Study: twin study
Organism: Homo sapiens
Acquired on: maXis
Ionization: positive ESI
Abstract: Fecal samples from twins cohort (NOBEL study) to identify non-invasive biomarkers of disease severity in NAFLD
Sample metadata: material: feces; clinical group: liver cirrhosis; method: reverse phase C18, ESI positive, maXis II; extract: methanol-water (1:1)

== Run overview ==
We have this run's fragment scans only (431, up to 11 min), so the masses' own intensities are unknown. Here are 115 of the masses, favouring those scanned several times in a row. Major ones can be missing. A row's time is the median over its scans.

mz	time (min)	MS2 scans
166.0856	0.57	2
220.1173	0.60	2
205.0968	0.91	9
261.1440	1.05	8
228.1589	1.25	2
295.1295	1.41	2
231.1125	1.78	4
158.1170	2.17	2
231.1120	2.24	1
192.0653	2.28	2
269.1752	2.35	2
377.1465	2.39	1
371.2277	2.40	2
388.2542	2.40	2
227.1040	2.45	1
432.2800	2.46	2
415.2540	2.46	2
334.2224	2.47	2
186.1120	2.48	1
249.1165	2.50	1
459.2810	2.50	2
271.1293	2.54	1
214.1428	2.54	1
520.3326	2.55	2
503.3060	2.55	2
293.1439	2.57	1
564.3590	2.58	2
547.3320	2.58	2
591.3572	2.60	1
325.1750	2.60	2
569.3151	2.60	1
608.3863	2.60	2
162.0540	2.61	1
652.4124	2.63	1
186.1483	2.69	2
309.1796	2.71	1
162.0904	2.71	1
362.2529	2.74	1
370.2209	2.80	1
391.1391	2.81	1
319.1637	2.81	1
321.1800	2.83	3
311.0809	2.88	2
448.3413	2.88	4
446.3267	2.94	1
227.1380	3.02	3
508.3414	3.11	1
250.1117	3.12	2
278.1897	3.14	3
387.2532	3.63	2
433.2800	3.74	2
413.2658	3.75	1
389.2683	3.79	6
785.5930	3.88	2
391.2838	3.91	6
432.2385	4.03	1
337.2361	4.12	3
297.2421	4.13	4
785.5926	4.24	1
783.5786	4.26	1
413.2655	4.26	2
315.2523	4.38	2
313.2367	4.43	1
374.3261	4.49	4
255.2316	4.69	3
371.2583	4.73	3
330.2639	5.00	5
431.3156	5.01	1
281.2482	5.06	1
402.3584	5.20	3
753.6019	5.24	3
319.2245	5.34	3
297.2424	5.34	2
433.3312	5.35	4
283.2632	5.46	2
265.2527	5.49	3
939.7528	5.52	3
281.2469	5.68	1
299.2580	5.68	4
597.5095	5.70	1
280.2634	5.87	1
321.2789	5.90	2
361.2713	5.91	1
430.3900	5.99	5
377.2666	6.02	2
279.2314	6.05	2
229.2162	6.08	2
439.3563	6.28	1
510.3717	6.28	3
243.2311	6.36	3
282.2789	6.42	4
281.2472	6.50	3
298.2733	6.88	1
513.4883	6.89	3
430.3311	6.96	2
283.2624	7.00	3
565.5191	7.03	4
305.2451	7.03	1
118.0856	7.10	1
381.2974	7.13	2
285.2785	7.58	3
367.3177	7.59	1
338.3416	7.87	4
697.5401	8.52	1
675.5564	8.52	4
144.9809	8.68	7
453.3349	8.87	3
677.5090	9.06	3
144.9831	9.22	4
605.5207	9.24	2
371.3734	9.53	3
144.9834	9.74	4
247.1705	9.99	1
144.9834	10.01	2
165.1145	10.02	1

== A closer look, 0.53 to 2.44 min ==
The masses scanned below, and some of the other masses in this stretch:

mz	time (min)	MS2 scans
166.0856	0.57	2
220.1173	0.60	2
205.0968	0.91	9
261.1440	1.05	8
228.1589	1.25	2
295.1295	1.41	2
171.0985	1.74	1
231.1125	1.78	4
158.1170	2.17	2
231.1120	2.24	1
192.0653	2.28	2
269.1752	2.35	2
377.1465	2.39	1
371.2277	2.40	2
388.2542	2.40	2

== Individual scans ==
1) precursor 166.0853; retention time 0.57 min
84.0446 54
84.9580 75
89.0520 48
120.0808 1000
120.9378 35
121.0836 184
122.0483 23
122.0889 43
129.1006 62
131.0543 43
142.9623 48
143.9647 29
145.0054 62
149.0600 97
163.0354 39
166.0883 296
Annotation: C9H12NO2+; most likely C9H11NO2 as [M+H]+. No structure assigned.
Ranked candidates:
- Cinnamic acid, O=C(O)C=Cc1ccccc1 as [M+NH4]+ (17%)
- Phenylalanine, NC(Cc1ccccc1)C(=O)O as [M+H]+ (3%)
- other (80%)
Fragment ions:
- m/z 84.0446 C4H6NO+ (C5H6O lost)
- m/z 120.0808 C8H10N+ (CH2O2 lost)
- m/z 149.0600 C9H9O2+ (NH3 lost)

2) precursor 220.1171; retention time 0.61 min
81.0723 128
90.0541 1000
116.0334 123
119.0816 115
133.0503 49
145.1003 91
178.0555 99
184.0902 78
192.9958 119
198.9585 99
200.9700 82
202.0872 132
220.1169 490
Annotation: [M+H]+ of C9H17NO5; a weak lead is pantothenic acid, CC(C)(CO)C(O)C(=O)NCCC(=O)O or something close to it.
Ranked candidates for C9H17NO5 [M+H]+:
- pantothenic acid, CC(C)(CO)C(O)C(=O)NCCC(=O)O (34%)
- 2-[(2,4-dihydroxy-3,3-dimethylbutanoyl)amino]propanoic acid, CC(NC(=O)C(O)C(C)(C)CO)C(=O)O (3%)
- 3-[(2,4-dihydroxy-4-methylpentanoyl)amino]propanoic acid, CC(C)(O)CC(O)C(=O)NCCC(=O)O (3%)
- other (60%)
Fragment ions:
- m/z 90.0541 C3H8NO2+
- m/z 116.0334 C4H6NO3+
- m/z 220.1169 C9H18NO5+ (precursor)

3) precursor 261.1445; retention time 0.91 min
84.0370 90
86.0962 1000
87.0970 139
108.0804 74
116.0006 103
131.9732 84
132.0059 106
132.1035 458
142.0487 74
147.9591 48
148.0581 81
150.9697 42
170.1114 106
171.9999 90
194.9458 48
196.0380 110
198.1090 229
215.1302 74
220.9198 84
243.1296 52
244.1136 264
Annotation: Fragments with one fitting formula: 142.0487 C6H8NO3+, 108.0804 C7H10N+, 86.0962 C5H12N+.

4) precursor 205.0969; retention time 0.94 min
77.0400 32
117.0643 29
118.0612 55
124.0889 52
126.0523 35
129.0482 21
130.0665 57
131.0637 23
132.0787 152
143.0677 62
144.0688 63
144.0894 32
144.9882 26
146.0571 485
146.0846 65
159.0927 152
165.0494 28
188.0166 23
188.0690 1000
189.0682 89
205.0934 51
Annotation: [M+H]+ of C11H12N2O2, probably Tryptophan, NC(Cc1c[nH]c2ccccc12)C(=O)O. This scan alone may not settle the call.
Ranked candidates for C11H12N2O2 [M+H]+:
- Tryptophan, NC(Cc1c[nH]c2ccccc12)C(=O)O (87%)
- other (13%)
Fragment ions:
- m/z 188.0690 C11H10NO2+ (NH3 lost)

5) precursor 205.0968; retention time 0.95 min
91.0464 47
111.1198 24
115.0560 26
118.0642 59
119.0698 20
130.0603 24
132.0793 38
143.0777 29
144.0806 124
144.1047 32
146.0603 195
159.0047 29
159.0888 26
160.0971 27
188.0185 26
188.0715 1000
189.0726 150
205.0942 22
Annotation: Composition C11H13N2O2+; not identified further. This scan alone may not settle the call.

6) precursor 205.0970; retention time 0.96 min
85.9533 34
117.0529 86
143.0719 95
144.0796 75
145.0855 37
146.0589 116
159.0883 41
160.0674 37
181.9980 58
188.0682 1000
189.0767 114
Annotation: Composition C11H13N2O2+; not identified further. This scan alone may not settle the call.

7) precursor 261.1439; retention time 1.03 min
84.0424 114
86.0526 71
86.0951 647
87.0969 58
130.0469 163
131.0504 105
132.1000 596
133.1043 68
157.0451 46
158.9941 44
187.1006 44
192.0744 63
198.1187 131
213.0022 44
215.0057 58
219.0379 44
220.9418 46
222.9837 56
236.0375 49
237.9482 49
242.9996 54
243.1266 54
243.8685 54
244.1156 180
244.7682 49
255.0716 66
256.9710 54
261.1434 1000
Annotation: C11H21N2O5+; most likely C11H20N2O5 as [M+H]+. No structure assigned.

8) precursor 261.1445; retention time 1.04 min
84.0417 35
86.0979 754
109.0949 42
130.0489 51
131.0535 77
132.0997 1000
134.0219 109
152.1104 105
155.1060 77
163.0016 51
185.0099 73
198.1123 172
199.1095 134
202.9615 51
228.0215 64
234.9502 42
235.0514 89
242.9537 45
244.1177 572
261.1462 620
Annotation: Losses from the precursor: NH3 to 244.1177. Fragments with one fitting formula: 130.0489 C5H8NO3+.

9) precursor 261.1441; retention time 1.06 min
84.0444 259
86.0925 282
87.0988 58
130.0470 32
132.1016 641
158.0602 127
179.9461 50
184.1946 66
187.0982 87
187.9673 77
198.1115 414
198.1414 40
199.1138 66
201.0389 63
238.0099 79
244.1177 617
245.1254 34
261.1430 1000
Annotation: [M+H]+ of C11H20N2O5; a weak lead is gamma-Glutamylleucine, CC(C)CC(NC(=O)CCC(N)C(=O)O)C(=O)O or something close to it. Class: Carboxylic acids and derivatives.
Fragment ions:
- m/z 84.0444 C4H6NO+
- m/z 132.1016 C6H14NO2+
- m/z 158.0602 C10H8NO+
- m/z 198.1115 C10H16NO3+ (CH5NO2 lost)
- m/z 244.1177 C11H18NO5+ (NH3 lost)
- m/z 261.1430 C11H21N2O5+ (precursor)

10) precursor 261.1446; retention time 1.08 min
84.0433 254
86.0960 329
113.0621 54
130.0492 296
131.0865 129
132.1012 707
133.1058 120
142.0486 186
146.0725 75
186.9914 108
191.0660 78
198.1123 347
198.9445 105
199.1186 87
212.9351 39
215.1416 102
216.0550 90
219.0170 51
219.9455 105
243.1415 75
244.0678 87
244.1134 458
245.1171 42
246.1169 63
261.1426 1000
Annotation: [M+H]+ of C11H20N2O5; a weak lead is gamma-Glutamylleucine, CC(C)CC(NC(=O)CCC(N)C(=O)O)C(=O)O or something close to it. Class: Carboxylic acids and derivatives.
Fragment ions:
- m/z 84.0433 C4H6NO+
- m/z 86.0960 C5H12N+
- m/z 130.0492 C5H8NO3+
- m/z 132.1012 C6H14NO2+
- m/z 142.0486 C6H8NO3+
- m/z 146.0725 C10H10O+•
- m/z 191.0660 C6H11N2O5+ (C5H10 lost)
- m/z 198.1123 C10H16NO3+ (CH5NO2 lost)
- m/z 261.1426 C11H21N2O5+ (precursor)

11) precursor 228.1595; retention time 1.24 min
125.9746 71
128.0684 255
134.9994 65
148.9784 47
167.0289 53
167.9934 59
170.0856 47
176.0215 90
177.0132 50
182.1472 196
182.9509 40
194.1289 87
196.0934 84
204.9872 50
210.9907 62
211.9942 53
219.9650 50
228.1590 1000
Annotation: Tentative composition C12H22NO3+. This scan alone may not settle the call.

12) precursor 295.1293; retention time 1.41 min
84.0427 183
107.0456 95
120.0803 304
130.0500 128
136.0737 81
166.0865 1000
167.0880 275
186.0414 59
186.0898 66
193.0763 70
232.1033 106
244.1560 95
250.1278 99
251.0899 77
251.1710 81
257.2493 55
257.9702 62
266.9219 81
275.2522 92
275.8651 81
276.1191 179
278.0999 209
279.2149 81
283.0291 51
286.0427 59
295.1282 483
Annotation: Tentatively Glutamylphenylalanine, NC(CCC(=O)NC(Cc1ccccc1)C(=O)O)C(=O)O (C14H18N2O5, [M+H]+). Class: Carboxylic acids and derivatives.
Ranked candidates for C14H18N2O5 [M+H]+:
- Glutamylphenylalanine, NC(CCC(=O)NC(Cc1ccccc1)C(=O)O)C(=O)O (58%)
- other (42%)
Fragment ions:
- m/z 107.0456 C2H7N2O3+
- m/z 120.0803 C8H10N+
- m/z 130.0500 C5H8NO3+
- m/z 166.0865 C9H12NO2+
- m/z 186.0898 C12H12NO+
- m/z 193.0763 C13H9N2+
- m/z 251.0899 C13H15O5+ (CH4N2 lost)
- m/z 278.0999 C14H16NO5+ (NH3 lost)
- m/z 295.1282 C14H19N2O5+ (precursor)

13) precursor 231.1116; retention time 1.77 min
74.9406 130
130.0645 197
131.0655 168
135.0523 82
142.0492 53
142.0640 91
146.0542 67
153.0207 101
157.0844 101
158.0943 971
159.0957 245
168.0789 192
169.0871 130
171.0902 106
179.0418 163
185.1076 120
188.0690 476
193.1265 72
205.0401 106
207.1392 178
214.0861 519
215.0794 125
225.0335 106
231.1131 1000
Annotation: Composition C13H15N2O2+; not identified further. This scan alone may not settle the call.

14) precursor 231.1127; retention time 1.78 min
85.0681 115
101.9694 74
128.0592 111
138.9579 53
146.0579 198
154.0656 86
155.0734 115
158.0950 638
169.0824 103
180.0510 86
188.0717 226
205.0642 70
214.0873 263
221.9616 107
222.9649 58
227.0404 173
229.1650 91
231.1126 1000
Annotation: Composition C13H15N2O2+; not identified further. This scan alone may not settle the call.

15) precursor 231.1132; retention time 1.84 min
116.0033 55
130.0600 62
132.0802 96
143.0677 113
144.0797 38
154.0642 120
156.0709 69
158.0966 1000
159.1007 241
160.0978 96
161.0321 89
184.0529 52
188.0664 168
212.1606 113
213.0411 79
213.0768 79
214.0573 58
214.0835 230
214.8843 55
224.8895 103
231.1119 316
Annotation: C13H15N2O2+; most likely C13H14N2O2 as [M+H]+. No structure assigned.
Ranked candidates for C13H14N2O2 [M+H]+:
- Tetrahydroharman-3-carboxylic acid, CC1NC(C(=O)O)Cc2c1[nH]c1ccccc21 (44%)
- N-[2-(2-methyl-1H-indol-3-yl)ethyl]-2-oxoacetamide, Cc1[nH]c2ccccc2c1CCNC(=O)C=O (3%)
- other (53%)
Fragment ions:
- m/z 132.0802 C9H10N+ (C4H5NO2 lost)
- m/z 154.0642 C11H8N+ (C2H7NO2 lost)
- m/z 158.0966 C11H12N+ (C2H3NO2 lost)
- m/z 231.1119 C13H15N2O2+ (precursor)

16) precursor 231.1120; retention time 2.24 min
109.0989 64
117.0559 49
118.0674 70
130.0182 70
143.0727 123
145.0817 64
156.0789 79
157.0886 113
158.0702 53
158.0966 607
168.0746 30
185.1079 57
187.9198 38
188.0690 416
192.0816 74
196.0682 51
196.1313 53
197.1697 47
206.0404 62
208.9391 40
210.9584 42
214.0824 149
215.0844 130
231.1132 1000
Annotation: Composition C13H15N2O2+; not identified further.
Fragment ions:
- m/z 143.0727 C10H9N+•
- m/z 157.0886 C11H11N+•
- m/z 158.0966 C11H12N+ (C2H3NO2 lost)
- m/z 188.0690 C11H10NO2+ (C2H5N lost)
- m/z 231.1132 C13H15N2O2+ (precursor)

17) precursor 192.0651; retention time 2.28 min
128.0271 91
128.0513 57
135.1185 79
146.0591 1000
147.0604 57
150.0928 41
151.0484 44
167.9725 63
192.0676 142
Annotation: C10H10NO3+; most likely C10H9NO3 as [M+H]+. No structure assigned. This scan alone may not settle the call.
Ranked candidates for C10H9NO3 [M+H]+:
- 5-hydroxyindole-3-acetic acid, O=C(O)Cc1c[nH]c2ccc(O)cc12 (46%)
- (2-oxo-2,3-dihydro-1H-indol-3-yl)acetic acid, O=C(O)CC1C(O)=Nc2ccccc21 (4%)
- other (50%)
Fragment ions:
- m/z 146.0591 C9H8NO+ (CH2O2 lost)

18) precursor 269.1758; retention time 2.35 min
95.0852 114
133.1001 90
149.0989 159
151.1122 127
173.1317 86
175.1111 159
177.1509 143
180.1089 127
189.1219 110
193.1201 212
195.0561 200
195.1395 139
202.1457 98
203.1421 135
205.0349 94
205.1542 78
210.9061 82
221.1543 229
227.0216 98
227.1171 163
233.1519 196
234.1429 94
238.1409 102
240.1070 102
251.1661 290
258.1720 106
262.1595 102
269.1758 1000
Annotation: Fragments with one fitting formula: 151.1122 C10H15O+, 133.1001 C10H13+, 95.0852 C7H11+.

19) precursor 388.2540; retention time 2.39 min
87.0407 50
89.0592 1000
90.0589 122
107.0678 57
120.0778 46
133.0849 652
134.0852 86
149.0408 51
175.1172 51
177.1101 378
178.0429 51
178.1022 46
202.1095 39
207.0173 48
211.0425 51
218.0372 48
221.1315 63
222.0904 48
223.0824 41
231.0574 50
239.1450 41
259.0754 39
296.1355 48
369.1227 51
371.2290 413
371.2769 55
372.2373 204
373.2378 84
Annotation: [M+NH4]+ of C16H34O9, probably Octaethylene glycol, OCCOCCOCCOCCOCCOCCOCCOCCO.
Ranked candidates for C16H34O9 [M+NH4]+:
- Octaethylene glycol, OCCOCCOCCOCCOCCOCCOCCOCCO (88%)
- other (12%)
Fragment ions:
- m/z 89.0592 C4H9O2+ (piece *CCOCCO)
- m/z 133.0849 C6H13O3+ (piece *CCOCCOCCO)

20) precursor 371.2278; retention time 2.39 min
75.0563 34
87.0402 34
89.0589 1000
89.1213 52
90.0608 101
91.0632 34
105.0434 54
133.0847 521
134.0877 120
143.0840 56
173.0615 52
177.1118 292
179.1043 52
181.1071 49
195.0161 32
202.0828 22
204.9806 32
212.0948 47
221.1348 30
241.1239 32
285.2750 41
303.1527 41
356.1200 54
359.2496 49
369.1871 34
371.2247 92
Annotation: Comes out with scan 19, and together they fit one molecule, C16H34O9, as [M+NH4]+ there and [M+H]+ here. [M+H]+ of C16H34O9, probably Octaethylene glycol, OCCOCCOCCOCCOCCOCCOCCOCCO. Class: Organooxygen compounds.
Ranked candidates for C16H34O9 [M+H]+:
- Octaethylene glycol, OCCOCCOCCOCCOCCOCCOCCOCCO (88%)
- other (12%)
Fragment ions:
- m/z 89.0589 C4H9O2+ (piece *CCOCCO)
- m/z 133.0847 C6H13O3+ (piece *CCOCCOCCO)
- m/z 143.0840 C11H11+
- m/z 177.1118 C8H17O4+ (piece *CCOCCOCCOCCO)
- m/z 181.1071 C7H17O5+
- m/z 371.2247 C16H35O9+ (precursor)

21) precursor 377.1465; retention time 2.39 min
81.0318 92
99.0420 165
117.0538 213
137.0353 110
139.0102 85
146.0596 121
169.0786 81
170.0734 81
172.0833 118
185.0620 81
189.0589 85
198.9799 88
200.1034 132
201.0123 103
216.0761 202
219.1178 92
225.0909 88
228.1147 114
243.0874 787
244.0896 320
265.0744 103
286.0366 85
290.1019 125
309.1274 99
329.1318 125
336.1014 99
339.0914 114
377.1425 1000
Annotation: Tentatively Riboflavin, Cc1cc2nc3c(=O)[nH]c(=O)nc-3n(CC(O)C(O)C(O)CO)c2cc1C (C17H20N4O6, [M+H]+).
Ranked candidates for C17H20N4O6 [M+H]+:
- Riboflavin, Cc1cc2nc3c(=O)[nH]c(=O)nc-3n(CC(O)C(O)C(O)CO)c2cc1C (58%)
- Cc1ccc2c(nc3c(=O)[nH]c(=O)nc-3n2CC(O)C(O)C(O)CO)c1C (5%)
- other (37%)
Fragment ions:
- m/z 81.0318 C3H3N3+•
- m/z 117.0538 C5H9O3+
- m/z 146.0596 C9H8NO+
- m/z 201.0123 C6H5N2O6+
- m/z 216.0761 C11H10N3O2+
- m/z 225.0909 C15H13O2+
- m/z 228.1147 C15H16O2+•
- m/z 243.0874 C12H11N4O2+
- m/z 290.1019 C15H16NO5+ (C2H5N3O lost)
- m/z 377.1425 C17H21N4O6+ (precursor)

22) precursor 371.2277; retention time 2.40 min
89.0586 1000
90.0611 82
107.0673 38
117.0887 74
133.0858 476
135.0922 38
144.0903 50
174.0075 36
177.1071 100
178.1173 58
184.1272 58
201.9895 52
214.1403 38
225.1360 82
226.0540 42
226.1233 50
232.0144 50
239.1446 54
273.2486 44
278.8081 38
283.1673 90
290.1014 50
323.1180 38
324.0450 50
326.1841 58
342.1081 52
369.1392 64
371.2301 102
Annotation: Elutes with scan 19, and together they fit one molecule, C16H34O9, as [M+NH4]+ there and [M+H]+ here. So this ion is probably C16H35O9+.
Fragment ions:
- m/z 89.0586 C4H9O2+
- m/z 133.0858 C6H13O3+
- m/z 371.2301 C16H35O9+ (precursor)

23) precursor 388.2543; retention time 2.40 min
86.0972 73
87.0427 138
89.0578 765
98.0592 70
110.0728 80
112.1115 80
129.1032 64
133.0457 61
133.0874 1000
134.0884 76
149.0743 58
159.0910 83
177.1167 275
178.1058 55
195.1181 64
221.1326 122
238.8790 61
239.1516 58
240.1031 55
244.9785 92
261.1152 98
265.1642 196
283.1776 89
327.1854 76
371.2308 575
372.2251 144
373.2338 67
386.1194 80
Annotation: Tentative composition C16H38NO9+. This scan alone may not settle the call.

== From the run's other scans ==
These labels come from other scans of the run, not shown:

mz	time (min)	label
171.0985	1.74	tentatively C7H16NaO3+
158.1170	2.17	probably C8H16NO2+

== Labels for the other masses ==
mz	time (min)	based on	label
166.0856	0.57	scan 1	probably C9H11NO2 [M+H]+
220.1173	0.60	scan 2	tentatively pantothenic acid or an isomer, C9H17NO5 [M+H]+
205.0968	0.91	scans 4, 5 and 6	likely Tryptophan, C11H12N2O2 [M+H]+
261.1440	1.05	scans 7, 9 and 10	tentatively gamma-Glutamylleucine or an isomer, C11H20N2O5 [M+H]+
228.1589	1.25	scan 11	tentatively C12H22NO3+
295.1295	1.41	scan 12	tentatively Glutamylphenylalanine, C14H18N2O5 [M+H]+
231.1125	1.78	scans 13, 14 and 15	probably C13H14N2O2 [M+H]+
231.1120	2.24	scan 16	C13H15N2O2+
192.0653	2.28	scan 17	probably C10H9NO3 [M+H]+
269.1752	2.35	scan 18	unassigned
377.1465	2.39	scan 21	tentatively Riboflavin, C17H20N4O6 [M+H]+
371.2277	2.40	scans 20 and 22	likely Octaethylene glycol, C16H34O9 [M+H]+, usually a lab contaminant
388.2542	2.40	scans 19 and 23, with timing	probably [M+NH4]+ of the molecule that gives 371.2277 (likely Octaethylene glycol), usually a lab contaminant

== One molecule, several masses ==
- At 2.40 min, 2 masses probably come from one molecule, likely Octaethylene glycol (C16H34O9), usually a lab contaminant: 371.2277 [M+H]+ and 388.2542 [M+NH4]+.